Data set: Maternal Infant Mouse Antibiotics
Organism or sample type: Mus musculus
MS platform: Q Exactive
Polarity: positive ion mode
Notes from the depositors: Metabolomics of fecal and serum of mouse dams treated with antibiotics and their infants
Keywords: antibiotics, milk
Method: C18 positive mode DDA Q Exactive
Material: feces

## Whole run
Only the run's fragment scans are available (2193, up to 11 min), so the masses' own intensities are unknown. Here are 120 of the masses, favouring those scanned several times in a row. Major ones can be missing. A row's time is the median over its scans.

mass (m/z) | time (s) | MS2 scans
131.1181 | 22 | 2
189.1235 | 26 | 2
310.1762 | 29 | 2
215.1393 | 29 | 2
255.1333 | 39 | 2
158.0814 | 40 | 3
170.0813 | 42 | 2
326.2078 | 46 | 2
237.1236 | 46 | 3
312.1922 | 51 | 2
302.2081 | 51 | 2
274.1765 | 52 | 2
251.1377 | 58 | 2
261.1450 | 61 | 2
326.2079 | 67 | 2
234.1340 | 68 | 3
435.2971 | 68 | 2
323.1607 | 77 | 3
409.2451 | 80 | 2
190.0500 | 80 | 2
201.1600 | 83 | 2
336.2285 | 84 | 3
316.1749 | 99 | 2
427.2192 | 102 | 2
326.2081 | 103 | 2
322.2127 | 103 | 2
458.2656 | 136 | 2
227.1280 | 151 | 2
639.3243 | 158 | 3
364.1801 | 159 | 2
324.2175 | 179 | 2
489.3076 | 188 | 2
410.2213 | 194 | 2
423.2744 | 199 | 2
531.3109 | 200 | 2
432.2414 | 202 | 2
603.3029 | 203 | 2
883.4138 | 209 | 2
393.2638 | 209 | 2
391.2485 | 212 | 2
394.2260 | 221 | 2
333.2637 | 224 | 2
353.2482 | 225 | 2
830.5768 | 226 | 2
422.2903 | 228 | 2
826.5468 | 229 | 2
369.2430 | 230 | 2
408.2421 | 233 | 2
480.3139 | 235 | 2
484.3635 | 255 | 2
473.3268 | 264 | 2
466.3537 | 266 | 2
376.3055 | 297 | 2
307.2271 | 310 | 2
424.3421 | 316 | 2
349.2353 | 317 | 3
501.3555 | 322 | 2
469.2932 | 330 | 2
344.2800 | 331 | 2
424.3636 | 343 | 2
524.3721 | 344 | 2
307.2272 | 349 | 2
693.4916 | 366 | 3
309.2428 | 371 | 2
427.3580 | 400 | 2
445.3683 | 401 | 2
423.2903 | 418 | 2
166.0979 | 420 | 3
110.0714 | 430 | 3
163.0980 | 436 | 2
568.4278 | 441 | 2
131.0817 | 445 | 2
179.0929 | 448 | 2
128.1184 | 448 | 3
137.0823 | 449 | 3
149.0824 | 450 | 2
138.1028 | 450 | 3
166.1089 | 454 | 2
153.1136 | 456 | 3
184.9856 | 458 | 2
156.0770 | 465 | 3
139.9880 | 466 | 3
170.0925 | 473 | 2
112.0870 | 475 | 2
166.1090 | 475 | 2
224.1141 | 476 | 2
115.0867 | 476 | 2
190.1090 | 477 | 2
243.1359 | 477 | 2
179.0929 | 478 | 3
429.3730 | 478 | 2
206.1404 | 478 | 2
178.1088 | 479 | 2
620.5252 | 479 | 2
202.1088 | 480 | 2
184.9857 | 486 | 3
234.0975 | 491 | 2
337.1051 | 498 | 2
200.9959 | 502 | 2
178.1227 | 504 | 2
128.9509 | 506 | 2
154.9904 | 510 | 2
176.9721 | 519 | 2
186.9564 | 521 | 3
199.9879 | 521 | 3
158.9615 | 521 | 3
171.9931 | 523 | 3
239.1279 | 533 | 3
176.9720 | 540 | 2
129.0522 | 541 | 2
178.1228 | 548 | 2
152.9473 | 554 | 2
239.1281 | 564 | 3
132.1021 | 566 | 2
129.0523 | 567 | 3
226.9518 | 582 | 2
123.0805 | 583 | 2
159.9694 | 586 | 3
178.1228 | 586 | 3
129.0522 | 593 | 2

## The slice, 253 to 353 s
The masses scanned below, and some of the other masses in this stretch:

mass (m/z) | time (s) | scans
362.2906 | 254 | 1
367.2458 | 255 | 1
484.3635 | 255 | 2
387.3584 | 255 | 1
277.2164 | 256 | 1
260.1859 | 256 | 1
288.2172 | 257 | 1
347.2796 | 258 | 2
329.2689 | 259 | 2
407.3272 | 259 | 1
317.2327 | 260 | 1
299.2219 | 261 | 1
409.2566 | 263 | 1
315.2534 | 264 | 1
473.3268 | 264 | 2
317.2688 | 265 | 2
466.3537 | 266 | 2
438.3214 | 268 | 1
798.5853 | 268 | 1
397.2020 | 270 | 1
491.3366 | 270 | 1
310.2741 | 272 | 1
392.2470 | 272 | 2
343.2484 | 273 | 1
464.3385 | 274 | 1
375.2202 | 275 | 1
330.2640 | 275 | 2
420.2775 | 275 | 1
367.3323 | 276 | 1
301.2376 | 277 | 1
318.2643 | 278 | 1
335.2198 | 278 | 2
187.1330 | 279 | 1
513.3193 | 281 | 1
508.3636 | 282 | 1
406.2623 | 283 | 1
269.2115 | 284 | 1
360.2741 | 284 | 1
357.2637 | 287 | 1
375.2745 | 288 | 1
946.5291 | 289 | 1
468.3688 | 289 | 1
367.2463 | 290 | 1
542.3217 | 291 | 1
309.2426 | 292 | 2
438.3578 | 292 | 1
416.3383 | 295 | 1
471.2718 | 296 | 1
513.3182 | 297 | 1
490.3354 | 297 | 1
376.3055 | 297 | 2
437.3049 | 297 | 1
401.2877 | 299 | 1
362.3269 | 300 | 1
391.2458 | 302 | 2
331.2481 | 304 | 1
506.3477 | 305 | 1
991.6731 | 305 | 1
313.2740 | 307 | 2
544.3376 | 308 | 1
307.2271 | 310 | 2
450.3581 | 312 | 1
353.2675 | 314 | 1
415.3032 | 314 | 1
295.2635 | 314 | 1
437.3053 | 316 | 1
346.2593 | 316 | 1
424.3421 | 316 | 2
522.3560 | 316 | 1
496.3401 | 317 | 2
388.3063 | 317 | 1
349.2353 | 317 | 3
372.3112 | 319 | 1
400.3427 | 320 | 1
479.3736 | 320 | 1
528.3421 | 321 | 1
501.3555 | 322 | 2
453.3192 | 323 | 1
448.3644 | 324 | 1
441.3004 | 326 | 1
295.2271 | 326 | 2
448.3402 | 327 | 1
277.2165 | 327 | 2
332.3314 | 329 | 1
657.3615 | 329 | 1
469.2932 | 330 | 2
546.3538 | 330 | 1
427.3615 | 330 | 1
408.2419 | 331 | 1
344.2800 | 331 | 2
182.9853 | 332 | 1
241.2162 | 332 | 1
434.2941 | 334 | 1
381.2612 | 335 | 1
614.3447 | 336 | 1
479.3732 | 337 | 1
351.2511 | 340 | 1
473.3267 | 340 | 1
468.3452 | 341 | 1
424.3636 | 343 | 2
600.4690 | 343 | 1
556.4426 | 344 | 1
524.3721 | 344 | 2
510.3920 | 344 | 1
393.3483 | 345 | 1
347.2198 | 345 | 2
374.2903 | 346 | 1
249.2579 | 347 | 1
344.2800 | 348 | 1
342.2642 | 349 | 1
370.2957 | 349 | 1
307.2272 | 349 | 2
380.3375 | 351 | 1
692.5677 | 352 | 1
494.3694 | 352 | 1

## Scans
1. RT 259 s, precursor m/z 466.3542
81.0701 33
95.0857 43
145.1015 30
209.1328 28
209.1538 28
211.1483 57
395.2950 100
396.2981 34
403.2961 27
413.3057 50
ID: Tentative composition C27H48NO5+. Confidence 0.59.
Peaks:
- 413.3057 = C27H41O3+ loss of 2 H2O + NH3
- 395.2950 = C27H39O2+
- 211.1483 = C16H19+
- 209.1538 = C13H21O2+
- 209.1328 = C16H17+
- 145.1015 = C11H13+
- 95.0857 = C7H11+
- 81.0701 = C6H9+

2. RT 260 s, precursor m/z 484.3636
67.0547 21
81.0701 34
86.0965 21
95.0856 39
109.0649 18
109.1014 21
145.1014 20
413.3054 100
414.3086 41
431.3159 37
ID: Tentative composition C27H50NO6+. Confidence 0.81.
Peaks:
- 431.3159 = C27H43O4+ loss of 2 H2O + NH3
- 413.3054 = C27H41O3+
- 145.1014 = C11H13+
- 109.1014 = C8H13+
- 109.0649 = C7H9O+
- 95.0856 = C7H11+
- 81.0701 = C6H9+
- 67.0547 = C5H7+

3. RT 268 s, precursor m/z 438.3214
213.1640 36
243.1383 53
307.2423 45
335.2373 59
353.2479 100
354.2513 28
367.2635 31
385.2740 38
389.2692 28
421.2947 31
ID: Likely COC(=O)CCC(C)C1CCC2C3C(O)CC4CC(O)CCC4(C)C3CC(=O)C12C or a close isomer (C25H40O5, [M+NH4]+). Confidence 0.86. Class: Steroids and steroid derivatives.
Possible structures for C25H40O5 [M+NH4]+ (probability):
- 45% COC(=O)CCC(C)C1CCC2C3C(O)CC4CC(O)CCC4(C)C3CC(=O)C12C
- 5% COC(=O)CCC(C)C1CCC2C3CCC4CC(O)CCC4(C)C3C(O)C(=O)C12C
- 5% COC(=O)CCC(C)C1CCC2C3CCC4CC(O)CCC4(C)C3CC(=O)OC12C
- 45% other
Peaks:
- 421.2947 = C25H41O5+ loss of NH3
- 389.2692 = C24H37O4+
- 385.2740 = C25H37O3+ loss of 2 H2O + NH3
- 367.2635 = C25H35O2+
- 353.2479 = C24H33O2+
- 335.2373 = C24H31O+
- 307.2423 = C23H31+
- 213.1640 = C16H21+

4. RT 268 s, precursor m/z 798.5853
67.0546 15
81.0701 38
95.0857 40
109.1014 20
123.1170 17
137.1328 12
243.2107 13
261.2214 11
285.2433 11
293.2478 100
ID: Low-mass fragments fit 137.1328 C10H17+, 123.1170 C9H15+, 109.1014 C8H13+, 95.0857 C7H11+, 81.0701 C6H9+, 67.0546 C5H7+. No formula scored well. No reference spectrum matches.

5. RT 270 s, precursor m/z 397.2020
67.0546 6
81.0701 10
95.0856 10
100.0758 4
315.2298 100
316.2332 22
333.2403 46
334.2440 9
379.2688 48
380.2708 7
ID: Ion C19H34NaO5S+, likely [M+Na]+ of C19H34O5S; structure open. Another ion of the same compound would help confirm this. Confidence 0.70.
Peaks:
- 333.2403 = C19H34NaO3+ loss of O2S
- 315.2298 = C19H32NaO2+ loss of H2O3S
- 95.0856 = C7H11+
- 81.0701 = C6H9+
- 67.0546 = C5H7+

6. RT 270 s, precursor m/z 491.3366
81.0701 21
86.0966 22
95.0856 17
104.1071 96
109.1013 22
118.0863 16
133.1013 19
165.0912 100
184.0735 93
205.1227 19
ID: Low-mass fragments fit 165.0912 C10H13O2+, 133.1013 C10H13+, 118.0863 C5H12NO2+, 109.1013 C8H13+, 104.1071 C5H14NO+, 95.0856 C7H11+, 86.0966 C5H12N+, 81.0701 C6H9+. No formula scored well. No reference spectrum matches.

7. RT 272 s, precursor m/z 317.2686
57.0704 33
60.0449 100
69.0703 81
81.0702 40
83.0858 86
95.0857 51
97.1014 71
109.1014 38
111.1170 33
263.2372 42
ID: Composition C18H37O4+; not identified further. Confidence 1.00.
Peaks:
- 263.2372 = C18H31O+ loss of 3 H2O
- 111.1170 = C8H15+
- 109.1014 = C8H13+
- 97.1014 = C7H13+
- 95.0857 = C7H11+
- 83.0858 = C6H11+
- 81.0702 = C6H9+
- 69.0703 = C5H9+
- 57.0704 = C4H9+

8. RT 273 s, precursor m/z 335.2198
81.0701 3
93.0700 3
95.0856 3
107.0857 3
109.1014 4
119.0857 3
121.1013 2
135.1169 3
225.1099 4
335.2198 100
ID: Tentative composition C18H32NaO4+. This scan alone may not settle the call. Confidence 0.74.
Peaks:
- 335.2198 = C18H32NaO4+ precursor
- 225.1099 = C10H18NaO4+ loss of C8H14
- 135.1169 = C10H15+
- 119.0857 = C9H11+
- 109.1014 = C8H13+
- 107.0857 = C8H11+
- 95.0856 = C7H11+
- 93.0700 = C7H9+
- 81.0701 = C6H9+

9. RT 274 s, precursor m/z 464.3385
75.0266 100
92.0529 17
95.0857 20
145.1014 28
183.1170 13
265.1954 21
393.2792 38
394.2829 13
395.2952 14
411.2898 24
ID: Ion C27H46NO5+, likely [M+NH4]+ of C27H42O5; structure open.

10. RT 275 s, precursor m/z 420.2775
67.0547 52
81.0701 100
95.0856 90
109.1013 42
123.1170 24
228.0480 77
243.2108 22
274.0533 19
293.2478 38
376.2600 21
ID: Low-mass fragments fit 123.1170 C9H15+, 109.1013 C8H13+, 95.0856 C7H11+, 81.0701 C6H9+, 67.0547 C5H7+. Formula candidates: C21H42NO5S+, score 0.25. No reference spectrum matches.

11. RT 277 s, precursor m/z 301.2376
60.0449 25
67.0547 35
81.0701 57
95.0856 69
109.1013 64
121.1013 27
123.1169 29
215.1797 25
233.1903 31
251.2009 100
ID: Ion C17H33O4+, likely [M+H]+ of C17H32O4; structure open. Confidence 0.98. Class: Fatty Acyls.
Possible structures for C17H32O4 [M+H]+ (probability):
- 49% methyl 16-hydroxy-9-oxohexadecanoate, COC(=O)CCCCCCCC(=O)CCCCCCCO
- 5% methyl 16-hydroxy-8-oxohexadecanoate, COC(=O)CCCCCCC(=O)CCCCCCCCO
- 46% other
Peaks:
- 251.2009 = C16H27O2+
- 233.1903 = C16H25O+
- 215.1797 = C16H23+
- 123.1169 = C9H15+ loss of C8H18O4
- 109.1013 = C8H13+ loss of C9H20O4
- 95.0856 = C7H11+
- 81.0701 = C6H9+
- 67.0547 = C5H7+

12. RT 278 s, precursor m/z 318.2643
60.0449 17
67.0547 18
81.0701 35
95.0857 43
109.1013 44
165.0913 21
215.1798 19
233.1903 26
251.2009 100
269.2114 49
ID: Elutes with scan 11, and the two masses fit one molecule, C17H32O4, as [M+H]+ there and [M+NH4]+ here. The ion is then C17H36NO4+.
Peaks:
- 269.2114 = C16H29O3+
- 251.2009 = C16H27O2+
- 233.1903 = C16H25O+
- 215.1798 = C16H23+
- 165.0913 = C10H13O2+
- 109.1013 = C8H13+
- 95.0857 = C7H11+
- 81.0701 = C6H9+
- 67.0547 = C5H7+

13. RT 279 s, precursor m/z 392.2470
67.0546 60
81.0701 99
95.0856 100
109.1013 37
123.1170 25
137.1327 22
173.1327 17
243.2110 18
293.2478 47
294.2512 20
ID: Appears at about the same time as scan 5, and the two masses fit one molecule, C19H34O5S, as [M+Na]+ there and [M+NH4]+ here. That would make the ion C19H38NO5S+.
Peaks:
- 293.2478 = C19H33O2+
- 243.2110 = C18H27+
- 173.1327 = C13H17+
- 137.1327 = C10H17+
- 123.1170 = C9H15+
- 109.1013 = C8H13+
- 95.0856 = C7H11+
- 81.0701 = C6H9+
- 67.0546 = C5H7+

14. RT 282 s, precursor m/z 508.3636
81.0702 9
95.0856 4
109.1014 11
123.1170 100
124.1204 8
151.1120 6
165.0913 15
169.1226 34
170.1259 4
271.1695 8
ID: Ion C29H50NO6+, likely [M+NH4]+ of C29H46O6; structure open. Confidence 0.93.
Peaks:
- 271.1695 = C18H23O2+
- 169.1226 = C10H17O2+
- 165.0913 = C10H13O2+
- 151.1120 = C10H15O+
- 123.1170 = C9H15+
- 109.1014 = C8H13+
- 95.0856 = C7H11+
- 81.0702 = C6H9+

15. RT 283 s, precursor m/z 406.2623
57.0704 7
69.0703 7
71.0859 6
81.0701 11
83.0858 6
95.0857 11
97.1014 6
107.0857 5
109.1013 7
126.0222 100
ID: Ion C20H40NO5S+, likely [M+H]+ of C20H39NO5S; structure open. Confidence 0.90.
Peaks:
- 126.0222 = C2H8NO3S+
- 109.1013 = C8H13+
- 107.0857 = C8H11+
- 97.1014 = C7H13+
- 95.0857 = C7H11+
- 83.0858 = C6H11+
- 81.0701 = C6H9+
- 71.0859 = C5H11+
- 69.0703 = C5H9+
- 57.0704 = C4H9+

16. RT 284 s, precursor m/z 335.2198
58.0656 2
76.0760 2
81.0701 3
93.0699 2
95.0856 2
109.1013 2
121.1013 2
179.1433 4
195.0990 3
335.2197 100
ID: Tentative composition C18H32NaO4+. This scan alone may not settle the call. Confidence 0.79.
Peaks:
- 335.2197 = C18H32NaO4+ precursor
- 195.0990 = C9H16NaO3+ loss of C9H16O
- 179.1433 = C12H19O+ loss of C6H13NaO3
- 109.1013 = C8H13+
- 95.0856 = C7H11+
- 93.0699 = C7H9+
- 81.0701 = C6H9+

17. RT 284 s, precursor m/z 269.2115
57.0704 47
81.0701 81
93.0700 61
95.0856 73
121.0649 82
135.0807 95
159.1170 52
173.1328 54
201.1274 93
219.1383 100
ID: Tentative composition C16H29O3+. Confidence 0.81.
Possible structures for C16H28O3 [M+H]+ (probability):
- 21% COC(C)(C)CCCC(C)CC=CC(C)=CC(=O)O
- 79% other
Peaks:
- 173.1328 = C13H17+
- 135.0807 = C9H11O+
- 121.0649 = C8H9O+
- 95.0856 = C7H11+ loss of C9H18O3
- 93.0700 = C7H9+ loss of C9H20O3
- 81.0701 = C6H9+ loss of C10H20O3
- 57.0704 = C4H9+

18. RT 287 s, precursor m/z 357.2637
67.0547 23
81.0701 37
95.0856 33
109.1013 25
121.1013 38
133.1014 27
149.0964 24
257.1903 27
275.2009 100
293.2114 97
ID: Ion C20H37O5+, likely [M+H]+ of C20H36O5; structure open. Confidence 0.91.
Peaks:
- 293.2114 = C18H29O3+
- 275.2009 = C18H27O2+
- 257.1903 = C18H25O+
- 149.0964 = C10H13O+
- 133.1014 = C10H13+
- 109.1013 = C8H13+
- 95.0856 = C7H11+
- 81.0701 = C6H9+
- 67.0547 = C5H7+

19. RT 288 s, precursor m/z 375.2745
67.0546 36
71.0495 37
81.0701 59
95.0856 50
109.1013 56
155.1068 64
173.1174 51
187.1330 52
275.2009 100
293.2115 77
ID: Composition C20H39O6+; not identified further. Another ion of the same compound would help confirm this. Confidence 0.96.
Peaks:
- 293.2115 = C18H29O3+
- 275.2009 = C18H27O2+
- 187.1330 = C10H19O3+ loss of C10H20O3
- 173.1174 = C9H17O3+
- 155.1068 = C9H15O2+
- 109.1013 = C8H13+
- 95.0856 = C7H11+
- 81.0701 = C6H9+
- 71.0495 = C4H7O+
- 67.0546 = C5H7+

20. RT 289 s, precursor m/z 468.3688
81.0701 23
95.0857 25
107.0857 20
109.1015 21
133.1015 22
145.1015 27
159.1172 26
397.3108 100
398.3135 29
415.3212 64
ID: Composition C27H50NO5+; not identified further. Confidence 1.00.
Peaks:
- 415.3212 = C27H43O3+ loss of 2 H2O + NH3
- 397.3108 = C27H41O2+
- 159.1172 = C12H15+
- 145.1015 = C11H13+
- 133.1015 = C10H13+
- 109.1015 = C8H13+
- 107.0857 = C8H11+
- 95.0857 = C7H11+
- 81.0701 = C6H9+

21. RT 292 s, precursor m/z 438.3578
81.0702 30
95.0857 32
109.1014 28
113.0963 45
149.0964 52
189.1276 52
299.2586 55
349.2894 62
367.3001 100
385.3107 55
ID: Composition C26H48NO4+; not identified further. Confidence 1.00. Class: Steroids and steroid derivatives.
Peaks:
- 385.3107 = C26H41O2+ loss of 2 H2O + NH3
- 367.3001 = C26H39O+
- 349.2894 = C26H37+
- 299.2586 = C18H35O3+ loss of C8H13NO
- 189.1276 = C13H17O+
- 149.0964 = C10H13O+
- 113.0963 = C7H13O+
- 109.1014 = C8H13+
- 95.0857 = C7H11+
- 81.0702 = C6H9+

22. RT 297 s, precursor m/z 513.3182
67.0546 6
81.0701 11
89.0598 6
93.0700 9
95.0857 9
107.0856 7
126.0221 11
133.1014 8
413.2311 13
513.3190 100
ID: Low-mass fragments fit 133.1014 C10H13+, 107.0856 C8H11+, 95.0857 C7H11+, 93.0700 C7H9+, 89.0598 C4H9O2+, 81.0701 C6H9+, 67.0546 C5H7+. No formula scored well. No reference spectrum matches.

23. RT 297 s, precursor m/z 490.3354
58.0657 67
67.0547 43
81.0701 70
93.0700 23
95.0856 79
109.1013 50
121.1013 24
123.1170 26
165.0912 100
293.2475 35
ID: Formula candidates: C29H48NO3S+, score 0.70. Assuming C29H48NO3S+: fragments: 293.2475 C19H33O2+, 165.0912 C10H13O2+, 123.1170 C9H15+, 109.1013 C8H13+, 95.0856 C7H11+, 93.0700 C7H9+, 81.0701 C6H9+, 67.0547 C5H7+, 58.0657 C3H8N+. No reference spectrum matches.

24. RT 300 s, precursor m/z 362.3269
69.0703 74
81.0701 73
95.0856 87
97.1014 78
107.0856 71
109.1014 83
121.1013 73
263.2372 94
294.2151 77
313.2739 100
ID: Ion C20H44NO4+, likely [M+NH4]+ of C20H40O4; structure open. Confidence 0.97.
Possible structures for C20H40O4 [M+NH4]+ (probability):
- 8% 9,10-dimethoxyoctadecanoic acid, CCCCCCCCC(OC)C(CCCCCCCC(=O)O)OC
- 5% 10,12-dimethoxyoctadecanoic acid, CCCCCCC(CC(CCCCCCCCC(=O)O)OC)OC
- 87% other
Peaks:
- 313.2739 = C19H37O3+
- 263.2372 = C18H31O+
- 109.1014 = C8H13+
- 107.0856 = C8H11+
- 97.1014 = C7H13+
- 95.0856 = C7H11+
- 81.0701 = C6H9+
- 69.0703 = C5H9+

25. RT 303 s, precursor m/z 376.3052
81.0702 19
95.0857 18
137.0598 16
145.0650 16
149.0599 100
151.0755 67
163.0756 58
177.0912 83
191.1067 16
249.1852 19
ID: Low-mass fragments fit 151.0755 C9H11O2+, 137.0598 C8H9O2+, 95.0857 C7H11+, 81.0702 C6H9+. Formula candidates: C20H42NO5+, score 0.31. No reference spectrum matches.

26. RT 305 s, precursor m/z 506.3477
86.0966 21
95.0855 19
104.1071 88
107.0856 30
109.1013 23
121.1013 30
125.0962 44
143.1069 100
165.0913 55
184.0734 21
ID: Composition C29H48NO6+; not identified further. Confidence 0.99.
Peaks:
- 165.0913 = C10H13O2+
- 143.1069 = C8H15O2+
- 125.0962 = C8H13O+
- 109.1013 = C8H13+
- 107.0856 = C8H11+
- 95.0855 = C7H11+

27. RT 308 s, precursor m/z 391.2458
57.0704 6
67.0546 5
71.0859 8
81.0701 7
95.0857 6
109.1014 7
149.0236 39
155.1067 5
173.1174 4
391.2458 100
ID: Ion C21H36NaO5+, likely [M+Na]+ of C21H36O5; structure open. This scan alone may not settle the call. Confidence 0.88.
Peaks:
- 391.2458 = C21H36NaO5+ precursor
- 173.1174 = C9H17O3+
- 155.1067 = C9H15O2+
- 149.0236 = C8H5O3+
- 109.1014 = C8H13+
- 95.0857 = C7H11+
- 81.0701 = C6H9+
- 71.0859 = C5H11+
- 67.0546 = C5H7+
- 57.0704 = C4H9+

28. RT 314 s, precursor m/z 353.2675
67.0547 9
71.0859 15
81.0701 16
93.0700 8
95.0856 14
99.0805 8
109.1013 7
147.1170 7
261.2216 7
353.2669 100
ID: C21H36O4, [M+H]+: MG 18:3 or an isomer (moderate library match).
Peaks:
- 353.2669 = C21H37O4+ precursor
- 261.2216 = C18H29O+ loss of C3H8O3
- 147.1170 = C11H15+
- 109.1013 = C8H13+
- 99.0805 = C6H11O+
- 95.0856 = C7H11+
- 93.0700 = C7H9+
- 81.0701 = C6H9+
- 67.0547 = C5H7+

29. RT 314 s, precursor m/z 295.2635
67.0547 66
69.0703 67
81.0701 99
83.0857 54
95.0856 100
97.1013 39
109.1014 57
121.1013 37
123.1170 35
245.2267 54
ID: A weak lead: FA 18:1;O methyl ester, C19H36O3, [M+H-H2O]+. Confidence 0.66.
Peaks:
- 245.2267 = C18H29+
- 123.1170 = C9H15+ loss of C10H20O2
- 109.1014 = C8H13+ loss of C11H22O2
- 97.1013 = C7H13+ loss of C12H22O2
- 95.0856 = C7H11+
- 83.0857 = C6H11+
- 81.0701 = C6H9+
- 69.0703 = C5H9+
- 67.0547 = C5H7+

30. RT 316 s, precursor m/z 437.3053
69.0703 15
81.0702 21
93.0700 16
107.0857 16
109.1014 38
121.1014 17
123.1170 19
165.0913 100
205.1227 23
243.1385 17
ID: Composition C29H41O3+; not identified further. Confidence 0.99.
Peaks:
- 243.1385 = C16H19O2+ loss of C13H22O
- 205.1227 = C13H17O2+
- 165.0913 = C10H13O2+
- 123.1170 = C9H15+
- 109.1014 = C8H13+
- 107.0857 = C8H11+
- 93.0700 = C7H9+
- 81.0702 = C6H9+
- 69.0703 = C5H9+

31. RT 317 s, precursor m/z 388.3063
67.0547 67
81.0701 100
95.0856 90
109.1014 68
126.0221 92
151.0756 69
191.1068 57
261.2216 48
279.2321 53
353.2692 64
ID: Composition C21H42NO5+; not identified further. Another ion of the same compound would help confirm this. Confidence 0.97.
Peaks:
- 353.2692 = C21H37O4+ loss of H2O + NH3
- 279.2321 = C18H31O2+
- 261.2216 = C18H29O+
- 191.1068 = C12H15O2+
- 151.0756 = C9H11O2+
- 109.1014 = C8H13+
- 95.0856 = C7H11+
- 81.0701 = C6H9+
- 67.0547 = C5H7+

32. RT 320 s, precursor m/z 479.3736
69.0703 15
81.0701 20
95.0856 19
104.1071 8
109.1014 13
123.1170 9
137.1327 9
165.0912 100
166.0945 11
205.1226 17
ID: [M+H]+ of C29H50O5; a weak lead is Cc1c(C)c2c(c(C)c1O)CCC(C)(CCCC(C)CCCC(C)(O)CCC(O)C(C)(C)O)O2 or something close to it. Confidence 0.51.
Possible structures for C29H50O5 [M+H]+ (probability):
- 12% Cc1c(C)c2c(c(C)c1O)CCC(C)(CCCC(C)CCCC(C)(O)CCC(O)C(C)(C)O)O2
- 6% CCC(O)C(O)CCC(C)(O)CCCC(C)CCCC1(C)CCc2c(C)c(O)c(C)c(C)c2O1
- 4% Cc1c(C)c2c(c(C)c1O)CCC(C)(CCCC(CO)CCCC(CO)CCCC(C)CO)O2
- 78% other
Peaks:
- 205.1226 = C13H17O2+
- 165.0912 = C10H13O2+
- 137.1327 = C10H17+
- 123.1170 = C9H15+
- 109.1014 = C8H13+
- 95.0856 = C7H11+
- 81.0701 = C6H9+
- 69.0703 = C5H9+

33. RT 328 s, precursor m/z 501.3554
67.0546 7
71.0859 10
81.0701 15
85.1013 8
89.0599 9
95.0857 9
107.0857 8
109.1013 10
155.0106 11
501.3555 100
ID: Comes out with scan 32, and together they fit one molecule, C29H50O5, as [M+H]+ there and [M+Na]+ here. Without that clue: Low-mass fragments fit 109.1013 C8H13+, 107.0857 C8H11+, 95.0857 C7H11+, 89.0599 C4H9O2+, 85.1013 C6H13+, 81.0701 C6H9+, 71.0859 C5H11+, 67.0546 C5H7+. Formula candidates: C29H50NaO5+, score 0.10. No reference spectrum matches.

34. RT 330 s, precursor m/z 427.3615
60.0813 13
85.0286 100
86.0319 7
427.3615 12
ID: Tentative composition C25H48NO4+. What was isolated is the M+1 isotope of that ion. Confidence 0.71.

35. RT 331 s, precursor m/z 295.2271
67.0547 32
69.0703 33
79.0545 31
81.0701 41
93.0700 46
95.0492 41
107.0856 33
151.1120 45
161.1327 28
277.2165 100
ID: Ion C18H31O3+, likely [M+H]+ of C18H30O3; structure open. Confidence 0.99.
Peaks:
- 277.2165 = C18H29O2+ loss of H2O
- 161.1327 = C12H17+ loss of C6H14O3
- 151.1120 = C10H15O+ loss of C8H16O2
- 107.0856 = C8H11+ loss of C10H20O3
- 95.0492 = C6H7O+
- 93.0700 = C7H9+
- 81.0701 = C6H9+
- 79.0545 = C6H7+
- 69.0703 = C5H9+
- 67.0547 = C5H7+

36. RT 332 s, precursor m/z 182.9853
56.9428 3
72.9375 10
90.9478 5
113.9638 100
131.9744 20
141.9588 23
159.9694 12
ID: Reads as inorganic or metal-containing ion. Confidence 0.80.

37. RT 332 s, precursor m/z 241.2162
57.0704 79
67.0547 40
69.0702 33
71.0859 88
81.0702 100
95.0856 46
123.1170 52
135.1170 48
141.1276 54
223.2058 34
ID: Composition C15H29O2+; not identified further. Confidence 0.99.
Peaks:
- 223.2058 = C15H27O+ loss of H2O
- 141.1276 = C9H17O+ loss of C6H12O
- 123.1170 = C9H15+ loss of C6H14O2
- 95.0856 = C7H11+ loss of C8H18O2
- 81.0702 = C6H9+ loss of C9H20O2
- 71.0859 = C5H11+ loss of C10H18O2
- 69.0702 = C5H9+ loss of C10H20O2
- 67.0547 = C5H7+ loss of C10H22O2
- 57.0704 = C4H9+ loss of C11H20O2

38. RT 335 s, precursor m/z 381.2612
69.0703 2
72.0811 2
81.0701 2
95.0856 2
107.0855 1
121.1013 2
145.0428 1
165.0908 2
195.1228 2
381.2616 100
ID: Ion C20H38NaO5+, likely [M+Na]+ of C20H38O5; structure open. Confidence 0.92. Class: Fatty Acyls. Another ion of the same compound would help confirm this.
Peaks:
- 381.2616 = C20H38NaO5+ precursor
- 195.1228 = C8H19O5+ loss of C12H19Na
- 165.0908 = C10H13O2+
- 107.0855 = C8H11+
- 95.0856 = C7H11+
- 81.0701 = C6H9+
- 69.0703 = C5H9+

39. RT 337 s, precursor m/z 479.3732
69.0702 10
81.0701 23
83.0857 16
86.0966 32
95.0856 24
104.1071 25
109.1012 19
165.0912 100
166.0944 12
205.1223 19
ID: Low-mass fragments fit 109.1012 C8H13+, 104.1071 C5H14NO+, 95.0856 C7H11+, 86.0966 C5H12N+, 83.0857 C6H11+, 81.0701 C6H9+, 69.0702 C5H9+. No formula scored well. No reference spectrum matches.

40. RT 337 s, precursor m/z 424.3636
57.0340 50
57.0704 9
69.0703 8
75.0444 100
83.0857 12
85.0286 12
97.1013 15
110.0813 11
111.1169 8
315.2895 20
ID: Ion C22H50NO6+, likely [M+NH4]+ of C22H46O6; structure open. Confidence 0.78.
Possible structures for C22H46O6 [M+NH4]+ (probability):
- 26% 3-[16-(2,3-dihydroxypropoxy)hexadecoxy]propane-1,2-diol, OCC(O)COCCCCCCCCCCCCCCCCOCC(O)CO
- 74% other
Peaks:
- 315.2895 = C19H39O3+
- 111.1169 = C8H15+
- 97.1013 = C7H13+
- 85.0286 = C4H5O2+
- 83.0857 = C6H11+
- 75.0444 = C3H7O2+
- 69.0703 = C5H9+
- 57.0704 = C4H9+
- 57.0340 = C3H5O+

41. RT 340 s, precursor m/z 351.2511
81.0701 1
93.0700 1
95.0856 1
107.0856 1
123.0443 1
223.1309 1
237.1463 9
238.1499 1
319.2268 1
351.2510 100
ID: Ion C19H36NaO4+, likely [M+Na]+ of C19H36O4; structure open. Confidence 0.98.
Peaks:
- 351.2510 = C19H36NaO4+ precursor
- 237.1463 = C12H22NaO3+ loss of C7H14O
- 223.1309 = C11H20NaO3+ loss of C8H16O
- 123.0443 = C7H7O2+
- 107.0856 = C8H11+
- 95.0856 = C7H11+
- 93.0700 = C7H9+
- 81.0701 = C6H9+

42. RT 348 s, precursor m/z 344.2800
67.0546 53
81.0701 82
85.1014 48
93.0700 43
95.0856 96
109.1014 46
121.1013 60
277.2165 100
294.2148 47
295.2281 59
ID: Ion C19H38NO4+, likely [M+NH4]+ of C19H34O4; structure open. Confidence 0.82.
Peaks:
- 295.2281 = C18H31O3+
- 277.2165 = C18H29O2+
- 109.1014 = C8H13+
- 95.0856 = C7H11+
- 93.0700 = C7H9+
- 85.1014 = C6H13+
- 81.0701 = C6H9+
- 67.0546 = C5H7+

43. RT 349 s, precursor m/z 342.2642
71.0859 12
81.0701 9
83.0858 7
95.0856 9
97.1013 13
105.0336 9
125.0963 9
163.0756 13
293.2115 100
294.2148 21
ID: A weak lead: FA 18:3;O2 methyl ester, C19H32O4, [M+NH4]+. Confidence 0.51.
Peaks:
- 293.2115 = C18H29O3+
- 163.0756 = C10H11O2+
- 125.0963 = C8H13O+
- 105.0336 = C7H5O+
- 97.1013 = C7H13+
- 95.0856 = C7H11+
- 83.0858 = C6H11+
- 81.0701 = C6H9+
- 71.0859 = C5H11+

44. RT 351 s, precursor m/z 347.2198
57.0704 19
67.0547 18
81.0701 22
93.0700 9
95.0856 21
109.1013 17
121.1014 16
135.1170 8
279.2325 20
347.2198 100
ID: Appears at about the same time as scan 43, and together they fit one molecule, C19H32O4, as [M+NH4]+ there and [M+Na]+ here. So this ion is probably C19H32NaO4+.
Peaks:
- 347.2198 = C19H32NaO4+ precursor
- 279.2325 = C18H31O2+ loss of CHNaO2
- 135.1170 = C10H15+
- 109.1013 = C8H13+
- 95.0856 = C7H11+
- 93.0700 = C7H9+
- 81.0701 = C6H9+
- 67.0547 = C5H7+
- 57.0704 = C4H9+

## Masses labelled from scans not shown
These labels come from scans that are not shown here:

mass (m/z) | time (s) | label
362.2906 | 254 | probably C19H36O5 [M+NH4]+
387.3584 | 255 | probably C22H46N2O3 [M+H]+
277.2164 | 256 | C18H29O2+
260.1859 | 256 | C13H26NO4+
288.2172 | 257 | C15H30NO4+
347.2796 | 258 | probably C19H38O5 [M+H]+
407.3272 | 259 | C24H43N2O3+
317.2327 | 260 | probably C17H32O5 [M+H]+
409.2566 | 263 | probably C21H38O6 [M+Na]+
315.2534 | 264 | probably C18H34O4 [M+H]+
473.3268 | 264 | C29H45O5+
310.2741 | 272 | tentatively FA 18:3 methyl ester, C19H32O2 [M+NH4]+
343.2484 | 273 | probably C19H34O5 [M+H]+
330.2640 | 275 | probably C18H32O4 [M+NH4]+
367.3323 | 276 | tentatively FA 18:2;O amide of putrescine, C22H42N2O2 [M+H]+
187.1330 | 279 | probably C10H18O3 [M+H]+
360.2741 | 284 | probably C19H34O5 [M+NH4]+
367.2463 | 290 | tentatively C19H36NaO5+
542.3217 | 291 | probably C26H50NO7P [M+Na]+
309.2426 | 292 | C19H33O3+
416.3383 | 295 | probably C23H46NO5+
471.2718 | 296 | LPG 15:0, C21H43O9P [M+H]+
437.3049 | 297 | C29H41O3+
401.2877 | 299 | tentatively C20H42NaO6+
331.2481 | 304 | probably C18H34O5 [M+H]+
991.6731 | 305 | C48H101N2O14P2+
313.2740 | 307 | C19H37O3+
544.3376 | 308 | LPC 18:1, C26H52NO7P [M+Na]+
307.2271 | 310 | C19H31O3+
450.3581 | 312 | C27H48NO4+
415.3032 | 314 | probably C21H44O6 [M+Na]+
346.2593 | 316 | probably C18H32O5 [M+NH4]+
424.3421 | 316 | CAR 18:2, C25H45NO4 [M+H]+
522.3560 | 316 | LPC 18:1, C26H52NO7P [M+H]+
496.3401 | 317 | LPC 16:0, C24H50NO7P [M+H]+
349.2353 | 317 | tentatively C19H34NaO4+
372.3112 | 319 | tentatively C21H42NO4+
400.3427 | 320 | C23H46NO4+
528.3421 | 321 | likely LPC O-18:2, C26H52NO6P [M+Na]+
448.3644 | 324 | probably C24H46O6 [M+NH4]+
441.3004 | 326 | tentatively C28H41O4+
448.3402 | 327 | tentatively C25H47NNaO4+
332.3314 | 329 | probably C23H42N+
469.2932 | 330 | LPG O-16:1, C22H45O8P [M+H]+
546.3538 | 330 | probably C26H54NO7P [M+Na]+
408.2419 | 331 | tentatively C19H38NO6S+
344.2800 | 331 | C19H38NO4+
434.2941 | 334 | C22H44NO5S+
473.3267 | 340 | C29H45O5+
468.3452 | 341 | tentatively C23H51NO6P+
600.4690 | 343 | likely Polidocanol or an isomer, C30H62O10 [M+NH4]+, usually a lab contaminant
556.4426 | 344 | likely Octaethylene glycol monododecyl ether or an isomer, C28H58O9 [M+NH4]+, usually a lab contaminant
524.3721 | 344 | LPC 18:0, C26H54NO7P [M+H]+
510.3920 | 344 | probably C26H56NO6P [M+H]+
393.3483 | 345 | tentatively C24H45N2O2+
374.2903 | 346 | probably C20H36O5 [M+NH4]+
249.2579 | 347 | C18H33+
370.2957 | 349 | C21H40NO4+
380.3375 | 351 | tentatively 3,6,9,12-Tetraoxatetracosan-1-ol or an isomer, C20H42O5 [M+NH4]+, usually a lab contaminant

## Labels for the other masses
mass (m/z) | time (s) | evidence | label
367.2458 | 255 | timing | probably [M+Na]+ of the molecule that gives 362.2906 (C19H36O5)
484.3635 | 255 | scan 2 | tentatively C27H50NO6+
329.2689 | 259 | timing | probably [M+H-H2O]+ of the molecule that gives 347.2796 (C19H38O5)
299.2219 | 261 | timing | probably [M+H-H2O]+ of the molecule that gives 317.2327 (C17H32O5)
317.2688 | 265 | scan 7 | C18H37O4+
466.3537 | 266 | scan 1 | tentatively C27H48NO5+
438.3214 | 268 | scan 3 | likely COC(=O)CCC(C)C1CCC2C3C(O)CC4CC(O)CCC4(C)C3CC(=O)C12C or an isomer, C25H40O5 [M+NH4]+
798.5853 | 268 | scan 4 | unknown
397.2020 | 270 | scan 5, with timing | probably [M+Na]+ of the molecule that gives 392.2470 (C19H34O5S)
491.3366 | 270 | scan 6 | unknown
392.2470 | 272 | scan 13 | probably C19H34O5S [M+NH4]+
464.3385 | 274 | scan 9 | probably C27H42O5 [M+NH4]+
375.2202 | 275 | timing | probably [M+H]+ of the molecule that gives 392.2470 (C19H34O5S)
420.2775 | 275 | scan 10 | unknown
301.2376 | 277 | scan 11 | probably C17H32O4 [M+H]+
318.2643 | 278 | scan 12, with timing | probably [M+NH4]+ of the molecule that gives 301.2376 (C17H32O4)
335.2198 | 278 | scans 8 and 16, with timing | probably [M+Na]+ of the molecule that gives 330.2640 (C18H32O4)
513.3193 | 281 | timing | probably [M+Na]+ of the molecule that gives 508.3636 (C29H46O6)
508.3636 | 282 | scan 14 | probably C29H46O6 [M+NH4]+
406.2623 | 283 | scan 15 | probably C20H39NO5S [M+H]+
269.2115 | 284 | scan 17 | tentatively C16H29O3+
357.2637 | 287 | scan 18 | probably C20H36O5 [M+H]+
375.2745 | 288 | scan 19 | probably C20H39O6+
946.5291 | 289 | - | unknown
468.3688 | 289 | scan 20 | C27H50NO5+
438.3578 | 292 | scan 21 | C26H48NO4+
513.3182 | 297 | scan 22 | unknown
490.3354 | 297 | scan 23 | unknown
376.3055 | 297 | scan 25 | unknown
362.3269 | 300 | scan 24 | probably C20H40O4 [M+NH4]+
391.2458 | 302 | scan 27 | probably C21H36O5 [M+Na]+
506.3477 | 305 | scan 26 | C29H48NO6+
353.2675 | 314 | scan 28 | tentatively MG 18:3 or an isomer, C21H36O4 [M+H]+
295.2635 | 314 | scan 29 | tentatively FA 18:1;O methyl ester, C19H36O3 [M+H-H2O]+
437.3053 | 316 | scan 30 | C29H41O3+
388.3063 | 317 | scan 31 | probably C21H42NO5+
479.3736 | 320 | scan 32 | tentatively Cc1c(C)c2c(c(C)c1O)CCC(C)(CCCC(C)CCCC(C)(O)CCC(O)C(C)(C)O)O2 or an isomer, C29H50O5 [M+H]+
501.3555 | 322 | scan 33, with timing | probably [M+Na]+ of the molecule that gives 479.3736 (C29H50O5)
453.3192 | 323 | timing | probably [M+Na]+ of the molecule that gives 448.3644 (C24H46O6)
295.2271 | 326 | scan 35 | probably C18H30O3 [M+H]+
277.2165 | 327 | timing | probably [M+H-H2O]+ of the molecule that gives 295.2271 (C18H30O3)
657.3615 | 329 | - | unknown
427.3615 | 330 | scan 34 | perhaps an isotope peak of C25H48NO4+
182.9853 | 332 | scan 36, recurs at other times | probably an inorganic or metal-containing ion (perhaps background, or a peak's tail)
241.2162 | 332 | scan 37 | C15H29O2+
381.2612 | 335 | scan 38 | probably C20H38O5 [M+Na]+
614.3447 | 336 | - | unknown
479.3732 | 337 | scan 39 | unknown
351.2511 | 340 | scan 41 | probably C19H36O4 [M+Na]+
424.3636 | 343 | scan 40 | probably C22H46O6 [M+NH4]+
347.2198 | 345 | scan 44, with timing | probably [M+Na]+ of the molecule that gives 342.2642 (tentatively FA 18:3;O2 methyl ester)
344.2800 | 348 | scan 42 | probably C19H34O4 [M+NH4]+
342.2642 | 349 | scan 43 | tentatively FA 18:3;O2 methyl ester, C19H32O4 [M+NH4]+
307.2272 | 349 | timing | probably [M+H-H2O]+ of the molecule that gives 342.2642 (tentatively FA 18:3;O2 methyl ester)
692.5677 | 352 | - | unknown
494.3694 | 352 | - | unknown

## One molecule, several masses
- At 254 s, 2 masses probably come from one molecule, C19H36O5: 362.2906 [M+NH4]+ and 367.2458 [M+Na]+.
- At 258 s, 2 masses probably come from one molecule, C19H38O5: 347.2796 [M+H]+ and 329.2689 [M+H-H2O]+.
- At 260 s, 2 masses probably come from one molecule, C17H32O5: 317.2327 [M+H]+ and 299.2219 [M+H-H2O]+.
- At 272 s, 3 masses probably come from one molecule, C19H34O5S: 392.2470 [M+NH4]+, 375.2202 [M+H]+ and 397.2020 [M+Na]+.
- At 275 s, 2 masses probably come from one molecule, C18H32O4: 330.2640 [M+NH4]+ and 335.2198 [M+Na]+.
- At 277 s, 2 masses probably come from one molecule, C17H32O4: 301.2376 [M+H]+ and 318.2643 [M+NH4]+.
- At 282 s, 2 masses probably come from one molecule, C29H46O6: 508.3636 [M+NH4]+ and 513.3193 [M+Na]+.
- At 320 s, 2 masses probably come from one molecule, tentatively Cc1c(C)c2c(c(C)c1O)CCC(C)(CCCC(C)CCCC(C)(O)CCC(O)C(C)(C)O)O2 or an isomer (C29H50O5): 479.3736 [M+H]+ and 501.3555 [M+Na]+.
- At 324 s, 2 masses probably come from one molecule, C24H46O6: 448.3644 [M+NH4]+ and 453.3192 [M+Na]+.
- At 326 s, 2 masses probably come from one molecule, C18H30O3: 295.2271 [M+H]+ and 277.2165 [M+H-H2O]+.
- At 349 s, 3 masses probably come from one molecule, tentatively FA 18:3;O2 methyl ester (C19H32O4): 342.2642 [M+NH4]+, 347.2198 [M+Na]+ and 307.2272 [M+H-H2O]+.